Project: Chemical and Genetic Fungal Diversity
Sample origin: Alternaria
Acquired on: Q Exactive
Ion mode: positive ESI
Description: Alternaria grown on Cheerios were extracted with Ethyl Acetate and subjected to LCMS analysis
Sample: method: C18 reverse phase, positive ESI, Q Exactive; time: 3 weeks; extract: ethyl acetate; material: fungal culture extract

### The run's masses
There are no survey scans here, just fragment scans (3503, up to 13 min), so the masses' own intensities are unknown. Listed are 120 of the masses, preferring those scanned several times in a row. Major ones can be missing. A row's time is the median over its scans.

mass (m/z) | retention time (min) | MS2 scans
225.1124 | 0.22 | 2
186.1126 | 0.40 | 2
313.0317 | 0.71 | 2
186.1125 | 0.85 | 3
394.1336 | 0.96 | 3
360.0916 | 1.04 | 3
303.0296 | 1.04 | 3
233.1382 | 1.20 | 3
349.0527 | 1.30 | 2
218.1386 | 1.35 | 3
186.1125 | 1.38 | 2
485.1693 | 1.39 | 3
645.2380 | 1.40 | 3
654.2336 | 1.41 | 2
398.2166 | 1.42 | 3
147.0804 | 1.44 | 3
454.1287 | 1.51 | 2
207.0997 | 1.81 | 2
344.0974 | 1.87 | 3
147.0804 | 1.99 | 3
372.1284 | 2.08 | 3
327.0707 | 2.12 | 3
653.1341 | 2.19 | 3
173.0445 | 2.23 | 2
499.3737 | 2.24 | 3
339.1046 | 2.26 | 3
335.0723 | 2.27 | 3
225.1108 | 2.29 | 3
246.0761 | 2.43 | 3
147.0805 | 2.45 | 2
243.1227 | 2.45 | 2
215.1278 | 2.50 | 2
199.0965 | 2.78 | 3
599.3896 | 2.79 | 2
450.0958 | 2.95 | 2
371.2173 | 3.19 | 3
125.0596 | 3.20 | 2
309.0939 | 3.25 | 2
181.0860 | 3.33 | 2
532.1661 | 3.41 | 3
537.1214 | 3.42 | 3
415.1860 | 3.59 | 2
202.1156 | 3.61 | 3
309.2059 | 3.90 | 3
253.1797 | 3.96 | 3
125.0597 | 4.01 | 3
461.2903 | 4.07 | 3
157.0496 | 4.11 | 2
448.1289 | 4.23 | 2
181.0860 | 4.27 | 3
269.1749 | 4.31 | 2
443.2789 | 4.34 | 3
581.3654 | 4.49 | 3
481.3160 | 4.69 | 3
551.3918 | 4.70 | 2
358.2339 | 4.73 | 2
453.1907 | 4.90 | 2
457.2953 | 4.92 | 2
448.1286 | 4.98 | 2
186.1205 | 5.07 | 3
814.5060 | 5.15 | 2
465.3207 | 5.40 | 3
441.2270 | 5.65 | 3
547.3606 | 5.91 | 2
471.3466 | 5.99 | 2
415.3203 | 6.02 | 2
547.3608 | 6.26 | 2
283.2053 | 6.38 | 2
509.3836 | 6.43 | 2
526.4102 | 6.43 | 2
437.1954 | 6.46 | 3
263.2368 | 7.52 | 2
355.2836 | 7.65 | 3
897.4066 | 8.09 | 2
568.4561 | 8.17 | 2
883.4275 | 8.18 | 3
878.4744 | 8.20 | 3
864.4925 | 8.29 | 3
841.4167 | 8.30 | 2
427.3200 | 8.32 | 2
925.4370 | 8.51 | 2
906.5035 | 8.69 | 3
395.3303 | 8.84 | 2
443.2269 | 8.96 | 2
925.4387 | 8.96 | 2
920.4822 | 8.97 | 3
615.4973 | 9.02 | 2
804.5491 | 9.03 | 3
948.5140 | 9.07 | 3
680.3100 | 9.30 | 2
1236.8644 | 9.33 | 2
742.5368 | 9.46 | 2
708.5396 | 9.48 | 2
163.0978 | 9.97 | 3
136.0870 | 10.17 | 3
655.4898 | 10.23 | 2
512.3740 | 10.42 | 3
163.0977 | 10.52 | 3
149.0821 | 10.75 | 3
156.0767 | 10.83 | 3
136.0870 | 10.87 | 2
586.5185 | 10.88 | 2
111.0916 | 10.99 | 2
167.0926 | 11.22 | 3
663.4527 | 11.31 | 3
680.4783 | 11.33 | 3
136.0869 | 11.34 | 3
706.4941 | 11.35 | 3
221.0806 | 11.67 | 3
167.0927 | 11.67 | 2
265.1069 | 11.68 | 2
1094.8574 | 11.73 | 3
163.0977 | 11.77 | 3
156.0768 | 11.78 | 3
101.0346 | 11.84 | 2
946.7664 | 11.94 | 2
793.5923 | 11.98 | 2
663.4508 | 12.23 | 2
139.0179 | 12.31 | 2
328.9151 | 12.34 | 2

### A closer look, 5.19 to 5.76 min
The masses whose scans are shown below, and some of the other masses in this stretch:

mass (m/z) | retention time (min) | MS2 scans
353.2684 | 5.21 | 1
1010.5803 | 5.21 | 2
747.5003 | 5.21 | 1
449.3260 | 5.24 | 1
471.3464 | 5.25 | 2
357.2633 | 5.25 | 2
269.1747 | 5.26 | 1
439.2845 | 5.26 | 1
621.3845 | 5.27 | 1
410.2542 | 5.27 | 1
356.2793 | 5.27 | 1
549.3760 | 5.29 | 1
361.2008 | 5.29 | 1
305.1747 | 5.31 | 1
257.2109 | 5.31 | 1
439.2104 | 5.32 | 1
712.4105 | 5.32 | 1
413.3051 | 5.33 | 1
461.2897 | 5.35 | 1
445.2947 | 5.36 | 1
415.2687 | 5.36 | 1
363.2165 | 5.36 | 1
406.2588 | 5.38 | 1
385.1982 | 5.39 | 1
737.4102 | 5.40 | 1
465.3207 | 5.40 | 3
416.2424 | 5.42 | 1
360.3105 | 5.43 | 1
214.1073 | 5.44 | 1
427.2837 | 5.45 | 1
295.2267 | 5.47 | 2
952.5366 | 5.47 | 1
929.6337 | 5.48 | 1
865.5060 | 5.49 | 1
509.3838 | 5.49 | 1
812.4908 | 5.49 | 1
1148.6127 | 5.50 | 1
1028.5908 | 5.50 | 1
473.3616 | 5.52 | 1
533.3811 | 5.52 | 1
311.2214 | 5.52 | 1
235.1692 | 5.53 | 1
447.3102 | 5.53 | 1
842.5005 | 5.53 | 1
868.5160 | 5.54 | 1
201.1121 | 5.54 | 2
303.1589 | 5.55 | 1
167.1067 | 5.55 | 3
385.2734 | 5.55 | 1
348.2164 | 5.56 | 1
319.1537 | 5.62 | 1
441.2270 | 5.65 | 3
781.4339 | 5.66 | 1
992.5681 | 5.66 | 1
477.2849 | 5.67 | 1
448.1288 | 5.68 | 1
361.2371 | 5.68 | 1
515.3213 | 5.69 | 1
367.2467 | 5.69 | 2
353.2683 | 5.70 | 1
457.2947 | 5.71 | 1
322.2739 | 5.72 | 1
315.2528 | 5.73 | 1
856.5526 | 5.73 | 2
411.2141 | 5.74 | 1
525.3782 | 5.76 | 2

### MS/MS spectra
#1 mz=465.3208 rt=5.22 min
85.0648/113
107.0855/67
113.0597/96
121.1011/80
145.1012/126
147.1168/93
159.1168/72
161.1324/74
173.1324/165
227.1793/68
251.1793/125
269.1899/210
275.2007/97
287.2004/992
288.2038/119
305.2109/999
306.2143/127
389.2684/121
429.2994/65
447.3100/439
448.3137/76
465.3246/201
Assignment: Composition C27H45O6+; not identified further. Likely class: Steroids and steroid derivatives.
Peak assignments:
85.0648 C5H9O+
107.0855 C8H11+
113.0597 C6H9O2+
145.1012 C11H13+
147.1168 C11H15+
159.1168 C12H15+
161.1324 C12H17+
173.1324 C13H17+
227.1793 C17H23+
251.1793 C19H23+
275.2007 C18H27O2+ loss of C9H18O4
287.2004 C19H27O2+ loss of C8H18O4
305.2109 C19H29O3+ loss of C8H16O3
389.2684 C24H37O4+ loss of C3H8O2
429.2994 C27H41O4+ loss of 2 H2O
447.3100 C27H43O5+ loss of H2O
465.3246 C27H45O6+ precursor

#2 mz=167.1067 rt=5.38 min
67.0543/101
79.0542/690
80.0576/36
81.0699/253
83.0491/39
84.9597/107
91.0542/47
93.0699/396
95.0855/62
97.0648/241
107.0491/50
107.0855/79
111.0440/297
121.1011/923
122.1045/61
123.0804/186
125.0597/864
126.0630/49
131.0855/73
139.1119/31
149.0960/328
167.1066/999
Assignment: Composition C10H15O2+; not identified further.
Peak assignments:
67.0543 C5H7+ loss of C5H8O2
79.0542 C6H7+ loss of C4H8O2
81.0699 C6H9+ loss of C4H6O2
83.0491 C5H7O+ loss of C5H8O
91.0542 C7H7+ loss of C3H8O2
93.0699 C7H9+ loss of C3H6O2
95.0855 C7H11+ loss of C3H4O2
97.0648 C6H9O+ loss of C4H6O
107.0491 C7H7O+ loss of C3H8O
107.0855 C8H11+ loss of C2H4O2
111.0440 C6H7O2+ loss of C4H8
123.0804 C8H11O+ loss of C2H4O
125.0597 C7H9O2+ loss of C3H6
131.0855 C10H11+ loss of 2 H2O
149.0960 C10H13O+ loss of H2O
167.1066 C10H15O2+ precursor

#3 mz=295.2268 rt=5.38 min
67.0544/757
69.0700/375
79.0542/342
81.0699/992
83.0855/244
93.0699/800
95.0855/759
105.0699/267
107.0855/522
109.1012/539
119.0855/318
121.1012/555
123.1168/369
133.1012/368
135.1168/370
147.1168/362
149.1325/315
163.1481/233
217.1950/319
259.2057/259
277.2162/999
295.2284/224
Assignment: Composition C18H31O3+; not identified further.
Peak assignments:
67.0544 C5H7+
69.0700 C5H9+
79.0542 C6H7+
81.0699 C6H9+
83.0855 C6H11+
93.0699 C7H9+
95.0855 C7H11+
105.0699 C8H9+ loss of C10H22O3
107.0855 C8H11+ loss of C10H20O3
109.1012 C8H13+ loss of C10H18O3
119.0855 C9H11+ loss of C9H20O3
123.1168 C9H15+ loss of C9H16O3
133.1012 C10H13+ loss of C8H18O3
135.1168 C10H15+ loss of C8H16O3
147.1168 C11H15+ loss of C7H16O3
149.1325 C11H17+ loss of C7H14O3
163.1481 C12H19+ loss of C6H12O3
217.1950 C16H25+ loss of C2H6O3
259.2057 C18H27O+ loss of 2 H2O
277.2162 C18H29O2+ loss of H2O
295.2284 C18H31O3+ precursor

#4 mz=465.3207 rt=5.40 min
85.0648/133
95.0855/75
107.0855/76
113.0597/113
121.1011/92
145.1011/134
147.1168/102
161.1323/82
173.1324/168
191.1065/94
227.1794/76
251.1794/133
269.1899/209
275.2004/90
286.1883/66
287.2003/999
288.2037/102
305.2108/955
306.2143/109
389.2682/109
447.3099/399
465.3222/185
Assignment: Composition C27H45O6+; not identified further. Likely class: Steroids and steroid derivatives.
Peak assignments:
85.0648 C5H9O+
95.0855 C7H11+
107.0855 C8H11+
113.0597 C6H9O2+
145.1011 C11H13+
147.1168 C11H15+
161.1323 C12H17+
173.1324 C13H17+
191.1065 C12H15O2+
227.1794 C17H23+
251.1794 C19H23+
275.2004 C18H27O2+ loss of C9H18O4
287.2003 C19H27O2+ loss of C8H18O4
305.2108 C19H29O3+ loss of C8H16O3
389.2682 C24H37O4+ loss of C3H8O2
447.3099 C27H43O5+ loss of H2O
465.3222 C27H45O6+ precursor

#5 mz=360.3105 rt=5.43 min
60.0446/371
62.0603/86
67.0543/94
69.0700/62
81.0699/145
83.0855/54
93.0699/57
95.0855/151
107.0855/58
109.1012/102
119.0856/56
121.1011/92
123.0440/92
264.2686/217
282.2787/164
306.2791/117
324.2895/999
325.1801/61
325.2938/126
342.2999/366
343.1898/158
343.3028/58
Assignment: Ion C20H42NO4+, likely [M+H]+ of C20H41NO4; structure open. Likely class: Sphingolipids.
Peak assignments:
60.0446 C2H6NO+
62.0603 C2H8NO+
67.0543 C5H7+
69.0700 C5H9+
81.0699 C6H9+
83.0855 C6H11+
93.0699 C7H9+
95.0855 C7H11+
107.0855 C8H11+
109.1012 C8H13+
119.0856 C9H11+
123.0440 C7H7O2+
264.2686 C18H34N+
282.2787 C18H36NO+ loss of C2H6O3
306.2791 C20H36NO+ loss of 3 H2O
324.2895 C20H38NO2+ loss of 2 H2O
342.2999 C20H40NO3+ loss of H2O

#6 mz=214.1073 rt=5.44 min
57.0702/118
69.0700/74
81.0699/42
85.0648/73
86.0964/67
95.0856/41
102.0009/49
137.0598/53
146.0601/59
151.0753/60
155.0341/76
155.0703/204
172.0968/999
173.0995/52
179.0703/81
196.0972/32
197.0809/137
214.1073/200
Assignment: Composition C10H16NO4+; not identified further.
Peak assignments:
57.0702 C4H9+ loss of C6H7NO4
69.0700 C5H9+ loss of C5H7NO4
81.0699 C6H9+ loss of C4H7NO4
85.0648 C5H9O+ loss of C5H7NO3
86.0964 C5H12N+ loss of C5H4O4
95.0856 C7H11+ loss of C3H5NO4
137.0598 C8H9O2+ loss of C2H7NO2
146.0601 C9H8NO+
151.0753 C9H11O2+ loss of CH5NO2
155.0341 C7H7O4+ loss of C3H9N
155.0703 C8H11O3+ loss of C2H5NO
172.0968 C8H14NO3+ loss of C2H2O
179.0703 C10H11O3+ loss of H2O + NH3
197.0809 C10H13O4+ loss of NH3
214.1073 C10H16NO4+ precursor

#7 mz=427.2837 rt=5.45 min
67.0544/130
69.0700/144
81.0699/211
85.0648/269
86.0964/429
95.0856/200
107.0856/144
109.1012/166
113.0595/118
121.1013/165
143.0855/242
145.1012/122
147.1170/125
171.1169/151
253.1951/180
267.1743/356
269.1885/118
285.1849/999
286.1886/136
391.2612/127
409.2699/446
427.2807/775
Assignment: Fragments with one fitting formula: 171.1169 C13H15+, 147.1170 C11H15+, 145.1012 C11H13+, 143.0855 C11H11+, 113.0595 C6H9O2+, 109.1012 C8H13+, 107.0856 C8H11+, 95.0856 C7H11+, 86.0964 C5H12N+, 85.0648 C5H9O+, 81.0699 C6H9+, 69.0700 C5H9+, 67.0544 C5H7+. Commonly read as 86.0964 (leucine or isoleucine immonium), though other structures fit.

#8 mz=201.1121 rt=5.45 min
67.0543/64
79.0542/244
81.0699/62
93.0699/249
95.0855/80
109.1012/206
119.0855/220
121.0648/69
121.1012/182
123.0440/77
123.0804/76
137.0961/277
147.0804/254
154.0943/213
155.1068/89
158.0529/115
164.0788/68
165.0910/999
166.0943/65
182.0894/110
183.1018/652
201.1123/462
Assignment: Composition C10H17O4+; not identified further.
Peak assignments:
67.0543 C5H7+ loss of C5H10O4
79.0542 C6H7+ loss of C4H10O4
81.0699 C6H9+ loss of C4H8O4
93.0699 C7H9+ loss of C3H8O4
95.0855 C7H11+ loss of C3H6O4
109.1012 C8H13+ loss of C2H4O4
119.0855 C9H11+
121.0648 C8H9O+
123.0440 C7H7O2+
123.0804 C8H11O+ loss of C2H6O3
137.0961 C9H13O+ loss of CH2O2 + H2O
147.0804 C10H11O+ loss of 3 H2O
155.1068 C9H15O2+ loss of CH2O2
165.0910 C10H13O2+ loss of 2 H2O
183.1018 C10H15O3+ loss of H2O
201.1123 C10H17O4+ precursor

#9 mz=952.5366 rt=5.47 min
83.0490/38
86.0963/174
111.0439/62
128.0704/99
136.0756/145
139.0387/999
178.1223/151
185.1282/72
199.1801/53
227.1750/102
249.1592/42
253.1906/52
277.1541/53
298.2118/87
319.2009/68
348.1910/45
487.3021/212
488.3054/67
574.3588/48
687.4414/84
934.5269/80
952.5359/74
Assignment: Fragments with one fitting formula: 139.0387 C7H7O3+, 136.0756 C8H10NO+, 128.0704 C6H10NO2+, 111.0439 C6H7O2+, 86.0963 C5H12N+. Commonly read as 86.0963 (leucine or isoleucine immonium), though other structures fit.

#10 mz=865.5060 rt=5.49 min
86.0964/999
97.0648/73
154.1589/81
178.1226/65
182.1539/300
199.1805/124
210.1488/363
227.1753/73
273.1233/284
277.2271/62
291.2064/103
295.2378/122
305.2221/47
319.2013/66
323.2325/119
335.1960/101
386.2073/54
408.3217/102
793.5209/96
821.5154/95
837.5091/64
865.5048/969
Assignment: Fragments with one fitting formula: 154.1589 C10H20N+, 97.0648 C6H9O+, 86.0964 C5H12N+. Commonly read as 86.0964 (leucine or isoleucine immonium), though other structures fit.

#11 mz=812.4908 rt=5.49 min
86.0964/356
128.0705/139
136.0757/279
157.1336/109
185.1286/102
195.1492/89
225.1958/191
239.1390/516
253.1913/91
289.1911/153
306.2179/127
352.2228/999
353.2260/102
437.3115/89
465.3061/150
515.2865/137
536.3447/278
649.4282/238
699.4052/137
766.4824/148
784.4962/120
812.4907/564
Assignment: Tentative composition C42H66N7O9+. This ion alone may not settle the call.
Peak assignments:
86.0964 C5H12N+
128.0705 C6H10NO2+
136.0757 C8H10NO+
157.1336 C8H17N2O+
185.1286 C9H17N2O2+
195.1492 C11H19N2O+
225.1958 C13H25N2O+
239.1390 C12H19N2O3+
253.1913 C14H25N2O2+
289.1911 C17H25N2O2+
306.2179 C17H28N3O2+
352.2228 C18H30N3O4+
515.2865 C27H39N4O6+
536.3447 C27H46N5O6+
649.4282 C33H57N6O7+ loss of C9H9NO2
699.4052 C36H55N6O8+ loss of C6H11NO
784.4962 C41H66N7O8+ loss of CO
812.4907 C42H66N7O9+ precursor

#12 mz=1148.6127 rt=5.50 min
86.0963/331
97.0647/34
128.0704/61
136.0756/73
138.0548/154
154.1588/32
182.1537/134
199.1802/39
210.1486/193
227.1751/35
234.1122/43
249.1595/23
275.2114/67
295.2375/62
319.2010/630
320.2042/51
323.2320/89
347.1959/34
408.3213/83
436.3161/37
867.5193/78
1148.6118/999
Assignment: Fragments with one fitting formula: 154.1588 C10H20N+, 138.0548 C7H8NO2+, 136.0756 C8H10NO+, 128.0704 C6H10NO2+, 97.0647 C6H9O+, 86.0963 C5H12N+. Commonly read as 86.0963 (leucine or isoleucine immonium), though other structures fit.

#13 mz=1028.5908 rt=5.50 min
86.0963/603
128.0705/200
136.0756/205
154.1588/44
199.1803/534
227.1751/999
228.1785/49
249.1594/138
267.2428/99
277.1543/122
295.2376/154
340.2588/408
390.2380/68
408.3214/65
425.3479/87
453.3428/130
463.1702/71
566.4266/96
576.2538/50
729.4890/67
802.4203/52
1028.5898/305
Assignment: Fragments with one fitting formula: 136.0756 C8H10NO+, 128.0705 C6H10NO2+, 86.0963 C5H12N+. Commonly read as 136.0756 (tyrosine immonium), 86.0963 (leucine or isoleucine immonium), though other structures fit.

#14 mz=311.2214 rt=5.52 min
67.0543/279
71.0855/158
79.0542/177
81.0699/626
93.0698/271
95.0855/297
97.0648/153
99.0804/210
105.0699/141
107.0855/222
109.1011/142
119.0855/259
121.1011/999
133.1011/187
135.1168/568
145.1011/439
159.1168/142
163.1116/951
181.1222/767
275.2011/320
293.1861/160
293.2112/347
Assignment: Composition C18H31O4+; not identified further.
Peak assignments:
67.0543 C5H7+
71.0855 C5H11+
79.0542 C6H7+
81.0699 C6H9+
93.0698 C7H9+
95.0855 C7H11+
97.0648 C6H9O+
99.0804 C6H11O+
105.0699 C8H9+
107.0855 C8H11+
109.1011 C8H13+
119.0855 C9H11+ loss of C9H20O4
133.1011 C10H13+ loss of C8H18O4
135.1168 C10H15+ loss of C8H16O4
145.1011 C11H13+
159.1168 C12H15+
163.1116 C11H15O+ loss of C7H16O3
181.1222 C11H17O2+ loss of C7H14O2
275.2011 C18H27O2+ loss of 2 H2O
293.2112 C18H29O3+ loss of H2O

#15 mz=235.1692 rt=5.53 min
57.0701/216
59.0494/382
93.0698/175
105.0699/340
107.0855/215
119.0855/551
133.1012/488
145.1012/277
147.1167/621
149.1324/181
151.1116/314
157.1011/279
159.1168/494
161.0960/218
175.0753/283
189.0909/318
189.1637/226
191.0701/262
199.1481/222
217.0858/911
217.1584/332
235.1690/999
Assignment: Composition C15H23O2+; not identified further.
Ranked candidates for C15H22O2 [M+H]+:
22% Valerenic acid, CC(=CC1CCC(C)C2CCC(C)=C12)C(=O)O
78% something else
Peak assignments:
57.0701 C4H9+ loss of C11H14O2
59.0494 C3H7O+ loss of C12H16O
93.0698 C7H9+ loss of C8H14O2
105.0699 C8H9+ loss of C7H14O2
107.0855 C8H11+ loss of C7H12O2
119.0855 C9H11+ loss of C6H12O2
133.1012 C10H13+ loss of C5H10O2
145.1012 C11H13+ loss of C4H10O2
147.1167 C11H15+ loss of C4H8O2
149.1324 C11H17+ loss of C4H6O2
151.1116 C10H15O+ loss of C5H8O
157.1011 C12H13+
159.1168 C12H15+ loss of C3H8O2
161.0960 C11H13O+ loss of C4H10O
189.1637 C14H21+ loss of CH2O2
199.1481 C15H19+ loss of 2 H2O
217.1584 C15H21O+ loss of H2O
235.1690 C15H23O2+ precursor

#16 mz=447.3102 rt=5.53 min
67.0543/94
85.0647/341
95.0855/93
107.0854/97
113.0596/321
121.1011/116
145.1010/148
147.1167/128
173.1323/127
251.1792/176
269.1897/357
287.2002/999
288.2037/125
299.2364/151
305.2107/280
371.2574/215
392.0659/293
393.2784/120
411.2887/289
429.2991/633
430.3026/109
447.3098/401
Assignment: Composition C27H43O5+; not identified further. Likely class: Steroids and steroid derivatives.
Peak assignments:
67.0543 C5H7+
85.0647 C5H9O+
95.0855 C7H11+
107.0854 C8H11+
113.0596 C6H9O2+
145.1010 C11H13+
147.1167 C11H15+
173.1323 C13H17+
269.1897 C19H25O+ loss of C8H18O4
287.2002 C19H27O2+ loss of C8H16O3
299.2364 C21H31O+ loss of C6H12O4
305.2107 C19H29O3+ loss of C8H14O2
371.2574 C24H35O3+ loss of C3H8O2
393.2784 C27H37O2+ loss of 3 H2O
411.2887 C27H39O3+ loss of 2 H2O
429.2991 C27H41O4+ loss of H2O
447.3098 C27H43O5+ precursor

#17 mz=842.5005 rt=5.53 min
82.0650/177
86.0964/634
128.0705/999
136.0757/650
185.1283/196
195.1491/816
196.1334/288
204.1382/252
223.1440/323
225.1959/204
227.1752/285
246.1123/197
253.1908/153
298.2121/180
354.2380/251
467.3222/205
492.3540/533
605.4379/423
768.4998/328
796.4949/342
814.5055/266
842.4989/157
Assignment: Precursor loses CO to 814.5055, CH2O2 to 796.4949, C2H2O3 to 768.4998. Fragments with one fitting formula: 136.0757 C8H10NO+, 128.0705 C6H10NO2+, 86.0964 C5H12N+, 82.0650 C5H8N+. Commonly read as 136.0757 (tyrosine immonium), 86.0964 (leucine or isoleucine immonium), though other structures fit.

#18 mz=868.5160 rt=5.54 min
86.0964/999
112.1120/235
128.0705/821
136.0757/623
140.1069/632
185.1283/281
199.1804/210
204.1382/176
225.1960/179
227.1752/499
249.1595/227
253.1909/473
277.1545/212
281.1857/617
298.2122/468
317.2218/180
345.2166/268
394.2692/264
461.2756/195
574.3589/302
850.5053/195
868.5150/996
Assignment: Precursor loses H2O to 850.5053. Fragments with one fitting formula: 140.1069 C8H14NO+, 136.0757 C8H10NO+, 128.0705 C6H10NO2+, 112.1120 C7H14N+, 86.0964 C5H12N+. Commonly read as 136.0757 (tyrosine immonium), 86.0964 (leucine or isoleucine immonium), though other structures fit.

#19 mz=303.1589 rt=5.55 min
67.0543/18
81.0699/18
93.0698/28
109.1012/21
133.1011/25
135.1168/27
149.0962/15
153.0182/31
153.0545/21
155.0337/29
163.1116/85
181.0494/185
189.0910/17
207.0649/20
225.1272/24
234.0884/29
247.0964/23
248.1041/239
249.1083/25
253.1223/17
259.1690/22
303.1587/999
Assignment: Composition C18H23O4+; not identified further.
Peak assignments:
67.0543 C5H7+
81.0699 C6H9+
93.0698 C7H9+
109.1012 C8H13+ loss of C10H10O4
133.1011 C10H13+ loss of C8H10O4
135.1168 C10H15+ loss of C8H8O4
149.0962 C10H13O+ loss of C8H10O3
153.0182 C7H5O4+ loss of C11H18
153.0545 C8H9O3+ loss of C10H14O
155.0337 C7H7O4+ loss of C11H16
163.1116 C11H15O+ loss of C7H8O3
181.0494 C9H9O4+ loss of C9H14
189.0910 C12H13O2+ loss of C6H10O2
207.0649 C11H11O4+ loss of C7H12
225.1272 C16H17O+ loss of C2H6O3
234.0884 C13H14O4+•
247.0964 C14H15O4+ loss of C4H8
248.1041 C14H16O4+•
253.1223 C17H17O2+
259.1690 C17H23O2+ loss of CO2
303.1587 C18H23O4+ precursor

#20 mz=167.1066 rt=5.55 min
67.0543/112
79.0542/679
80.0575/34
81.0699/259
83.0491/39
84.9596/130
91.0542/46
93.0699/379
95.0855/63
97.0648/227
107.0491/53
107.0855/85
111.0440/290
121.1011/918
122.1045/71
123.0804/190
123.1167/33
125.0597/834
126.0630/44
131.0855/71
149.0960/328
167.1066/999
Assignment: Composition C10H15O2+; not identified further.
Peak assignments:
67.0543 C5H7+ loss of C5H8O2
79.0542 C6H7+ loss of C4H8O2
81.0699 C6H9+ loss of C4H6O2
83.0491 C5H7O+ loss of C5H8O
91.0542 C7H7+ loss of C3H8O2
93.0699 C7H9+ loss of C3H6O2
95.0855 C7H11+ loss of C3H4O2
97.0648 C6H9O+ loss of C4H6O
107.0491 C7H7O+ loss of C3H8O
107.0855 C8H11+ loss of C2H4O2
111.0440 C6H7O2+ loss of C4H8
123.0804 C8H11O+ loss of C2H4O
125.0597 C7H9O2+ loss of C3H6
131.0855 C10H11+ loss of 2 H2O
149.0960 C10H13O+ loss of H2O
167.1066 C10H15O2+ precursor

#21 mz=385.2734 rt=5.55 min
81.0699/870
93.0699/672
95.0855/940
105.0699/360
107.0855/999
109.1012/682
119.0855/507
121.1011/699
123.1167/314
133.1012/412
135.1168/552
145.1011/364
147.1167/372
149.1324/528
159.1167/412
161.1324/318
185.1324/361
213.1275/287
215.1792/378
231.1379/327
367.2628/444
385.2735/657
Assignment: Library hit: terpestacin; C25H38O4; [M+H-H2O]+; CC1=CCC2(C)C(=O)C(O)=C(C(C)CO)C2CC=C(C)C(O)CCC(C)=CCC1. Class: Organic oxygen compounds > Organooxygen compounds.
Peak assignments:
81.0699 C6H9+
93.0699 C7H9+
95.0855 C7H11+
105.0699 C8H9+
107.0855 C8H11+
109.1012 C8H13+
119.0855 C9H11+
123.1167 C9H15+
133.1012 C10H13+
135.1168 C10H15+
145.1011 C11H13+
147.1167 C11H15+
149.1324 C11H17+
159.1167 C12H15+
161.1324 C12H17+
185.1324 C14H17+
213.1275 C15H17O+ loss of C10H20O2
215.1792 C16H23+ loss of C9H14O3
231.1379 C15H19O2+ loss of C10H18O
367.2628 C25H35O2+ loss of H2O
385.2735 C25H37O3+ precursor

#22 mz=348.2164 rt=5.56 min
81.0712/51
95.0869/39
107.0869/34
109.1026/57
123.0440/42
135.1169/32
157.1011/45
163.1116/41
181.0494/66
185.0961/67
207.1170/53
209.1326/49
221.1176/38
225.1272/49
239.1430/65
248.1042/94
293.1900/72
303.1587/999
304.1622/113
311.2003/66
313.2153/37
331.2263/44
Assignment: Tentative composition C20H30NO4+.
Peak assignments:
123.0440 C7H7O2+
157.1011 C12H13+ loss of C8H17NO4
163.1116 C11H15O+ loss of C9H15NO3
181.0494 C9H9O4+ loss of C11H21N
185.0961 C13H13O+ loss of C7H17NO3
239.1430 C17H19O+
303.1587 C18H23O4+ loss of C2H7N

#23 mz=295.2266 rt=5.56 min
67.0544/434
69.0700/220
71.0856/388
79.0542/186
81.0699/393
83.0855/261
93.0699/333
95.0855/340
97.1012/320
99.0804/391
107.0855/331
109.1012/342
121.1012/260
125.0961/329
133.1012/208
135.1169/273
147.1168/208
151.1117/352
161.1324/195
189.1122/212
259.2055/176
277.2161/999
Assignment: Composition C18H31O3+; not identified further. Likely class: Fatty Acyls.
Peak assignments:
67.0544 C5H7+
69.0700 C5H9+
71.0856 C5H11+
79.0542 C6H7+
81.0699 C6H9+
83.0855 C6H11+
93.0699 C7H9+
95.0855 C7H11+
97.1012 C7H13+ loss of C11H18O3
99.0804 C6H11O+ loss of C12H20O2
107.0855 C8H11+ loss of C10H20O3
109.1012 C8H13+ loss of C10H18O3
125.0961 C8H13O+ loss of C10H18O2
133.1012 C10H13+ loss of C8H18O3
135.1169 C10H15+ loss of C8H16O3
147.1168 C11H15+ loss of C7H16O3
151.1117 C10H15O+ loss of C8H16O2
161.1324 C12H17+ loss of C6H14O3
259.2055 C18H27O+ loss of 2 H2O
277.2161 C18H29O2+ loss of H2O

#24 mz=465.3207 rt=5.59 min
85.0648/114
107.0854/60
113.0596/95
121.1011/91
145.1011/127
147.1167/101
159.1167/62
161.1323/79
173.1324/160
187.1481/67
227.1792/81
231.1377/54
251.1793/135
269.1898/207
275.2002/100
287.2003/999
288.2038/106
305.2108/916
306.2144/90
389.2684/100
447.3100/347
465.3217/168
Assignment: Composition C27H45O6+; not identified further. Likely class: Steroids and steroid derivatives.
Peak assignments:
85.0648 C5H9O+
107.0854 C8H11+
113.0596 C6H9O2+
145.1011 C11H13+
147.1167 C11H15+
159.1167 C12H15+
161.1323 C12H17+
173.1324 C13H17+
187.1481 C14H19+
227.1792 C17H23+
231.1377 C15H19O2+
251.1793 C19H23+
275.2002 C18H27O2+ loss of C9H18O4
287.2003 C19H27O2+ loss of C8H18O4
305.2108 C19H29O3+ loss of C8H16O3
389.2684 C24H37O4+ loss of C3H8O2
447.3100 C27H43O5+ loss of H2O
465.3217 C27H45O6+ precursor

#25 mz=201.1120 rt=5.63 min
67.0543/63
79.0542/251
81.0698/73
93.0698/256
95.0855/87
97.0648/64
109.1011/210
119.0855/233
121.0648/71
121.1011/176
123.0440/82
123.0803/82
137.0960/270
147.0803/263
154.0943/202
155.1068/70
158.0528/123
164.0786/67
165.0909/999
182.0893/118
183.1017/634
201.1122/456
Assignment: Composition C10H17O4+; not identified further.
Peak assignments:
67.0543 C5H7+ loss of C5H10O4
79.0542 C6H7+ loss of C4H10O4
81.0698 C6H9+ loss of C4H8O4
93.0698 C7H9+ loss of C3H8O4
95.0855 C7H11+ loss of C3H6O4
97.0648 C6H9O+ loss of C4H8O3
109.1011 C8H13+ loss of C2H4O4
119.0855 C9H11+
121.0648 C8H9O+
123.0440 C7H7O2+
123.0803 C8H11O+ loss of C2H6O3
137.0960 C9H13O+ loss of CH2O2 + H2O
147.0803 C10H11O+ loss of 3 H2O
155.1068 C9H15O2+ loss of CH2O2
165.0909 C10H13O2+ loss of 2 H2O
183.1017 C10H15O3+ loss of H2O
201.1122 C10H17O4+ precursor

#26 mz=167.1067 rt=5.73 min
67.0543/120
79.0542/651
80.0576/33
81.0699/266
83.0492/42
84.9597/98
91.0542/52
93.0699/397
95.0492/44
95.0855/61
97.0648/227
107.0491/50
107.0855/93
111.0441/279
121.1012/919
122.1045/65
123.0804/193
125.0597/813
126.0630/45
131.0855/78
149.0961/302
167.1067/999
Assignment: Composition C10H15O2+; not identified further.
Peak assignments:
67.0543 C5H7+ loss of C5H8O2
79.0542 C6H7+ loss of C4H8O2
81.0699 C6H9+ loss of C4H6O2
83.0492 C5H7O+ loss of C5H8O
91.0542 C7H7+ loss of C3H8O2
93.0699 C7H9+ loss of C3H6O2
95.0492 C6H7O+ loss of C4H8O
95.0855 C7H11+ loss of C3H4O2
97.0648 C6H9O+ loss of C4H6O
107.0491 C7H7O+ loss of C3H8O
107.0855 C8H11+ loss of C2H4O2
111.0441 C6H7O2+ loss of C4H8
123.0804 C8H11O+ loss of C2H4O
125.0597 C7H9O2+ loss of C3H6
131.0855 C10H11+ loss of 2 H2O
149.0961 C10H13O+ loss of H2O
167.1067 C10H15O2+ precursor

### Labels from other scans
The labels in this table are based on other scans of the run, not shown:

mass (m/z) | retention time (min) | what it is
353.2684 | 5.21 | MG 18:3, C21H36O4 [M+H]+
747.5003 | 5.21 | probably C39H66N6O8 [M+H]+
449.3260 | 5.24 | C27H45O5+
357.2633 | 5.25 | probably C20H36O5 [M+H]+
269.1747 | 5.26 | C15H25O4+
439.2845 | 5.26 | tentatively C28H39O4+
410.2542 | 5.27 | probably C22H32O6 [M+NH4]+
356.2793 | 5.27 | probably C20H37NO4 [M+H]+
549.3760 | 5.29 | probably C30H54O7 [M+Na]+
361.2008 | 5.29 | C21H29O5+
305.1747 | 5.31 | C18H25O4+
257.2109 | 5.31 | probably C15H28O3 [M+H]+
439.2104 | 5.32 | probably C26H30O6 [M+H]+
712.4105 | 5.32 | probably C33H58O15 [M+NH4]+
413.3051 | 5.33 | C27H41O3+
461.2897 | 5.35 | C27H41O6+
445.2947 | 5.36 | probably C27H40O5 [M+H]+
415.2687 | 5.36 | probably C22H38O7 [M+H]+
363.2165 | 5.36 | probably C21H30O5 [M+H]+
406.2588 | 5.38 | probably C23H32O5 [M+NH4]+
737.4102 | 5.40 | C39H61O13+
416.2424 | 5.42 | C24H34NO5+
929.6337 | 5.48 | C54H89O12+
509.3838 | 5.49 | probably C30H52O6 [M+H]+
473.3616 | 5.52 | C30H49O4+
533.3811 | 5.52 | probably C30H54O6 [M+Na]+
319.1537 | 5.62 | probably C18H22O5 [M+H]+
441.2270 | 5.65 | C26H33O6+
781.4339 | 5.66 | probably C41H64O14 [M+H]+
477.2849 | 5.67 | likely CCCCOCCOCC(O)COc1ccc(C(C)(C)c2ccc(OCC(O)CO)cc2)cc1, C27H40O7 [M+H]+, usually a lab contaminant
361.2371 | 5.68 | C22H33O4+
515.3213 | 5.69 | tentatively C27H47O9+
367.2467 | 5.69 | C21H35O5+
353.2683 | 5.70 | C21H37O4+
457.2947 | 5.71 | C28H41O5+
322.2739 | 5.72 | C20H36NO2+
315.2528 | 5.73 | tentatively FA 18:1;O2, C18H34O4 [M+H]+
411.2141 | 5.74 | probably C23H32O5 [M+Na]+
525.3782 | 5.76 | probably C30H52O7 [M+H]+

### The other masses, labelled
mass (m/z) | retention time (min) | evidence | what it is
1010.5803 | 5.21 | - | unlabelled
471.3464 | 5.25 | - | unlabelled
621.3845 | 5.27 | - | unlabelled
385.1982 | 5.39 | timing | probably [M+Na]+ of the molecule that gives 363.2165 (C21H30O5)
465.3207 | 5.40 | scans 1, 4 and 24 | C27H45O6+
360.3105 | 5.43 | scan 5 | probably C20H41NO4 [M+H]+
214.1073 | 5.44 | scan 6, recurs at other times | C10H16NO4+ (perhaps background, or a peak's tail)
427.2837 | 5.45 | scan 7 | unlabelled
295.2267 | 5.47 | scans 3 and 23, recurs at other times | C18H31O3+ (perhaps background, or a peak's tail)
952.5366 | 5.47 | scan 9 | unlabelled
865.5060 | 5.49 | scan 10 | unlabelled
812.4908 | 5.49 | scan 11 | tentatively C42H66N7O9+
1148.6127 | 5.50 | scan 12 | unlabelled
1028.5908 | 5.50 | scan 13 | unlabelled
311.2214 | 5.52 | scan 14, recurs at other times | C18H31O4+ (perhaps background, or a peak's tail)
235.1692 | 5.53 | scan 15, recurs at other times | C15H23O2+ (perhaps background, or a peak's tail)
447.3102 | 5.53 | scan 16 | C27H43O5+
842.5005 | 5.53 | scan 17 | unlabelled
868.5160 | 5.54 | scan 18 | unlabelled
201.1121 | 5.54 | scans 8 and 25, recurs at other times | C10H17O4+ (perhaps background, or a peak's tail)
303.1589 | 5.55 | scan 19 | C18H23O4+
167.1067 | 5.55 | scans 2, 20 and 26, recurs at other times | C10H15O2+ (perhaps background, or a peak's tail)
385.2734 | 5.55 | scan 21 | putatively terpestacin, C25H38O4 [M+H-H2O]+
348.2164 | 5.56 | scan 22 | tentatively C20H30NO4+
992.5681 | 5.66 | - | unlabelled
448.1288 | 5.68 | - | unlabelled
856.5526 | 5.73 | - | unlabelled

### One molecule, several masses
- At 5.36 min, 2 masses probably come from one molecule, C21H30O5: 363.2165 [M+H]+ and 385.1982 [M+Na]+.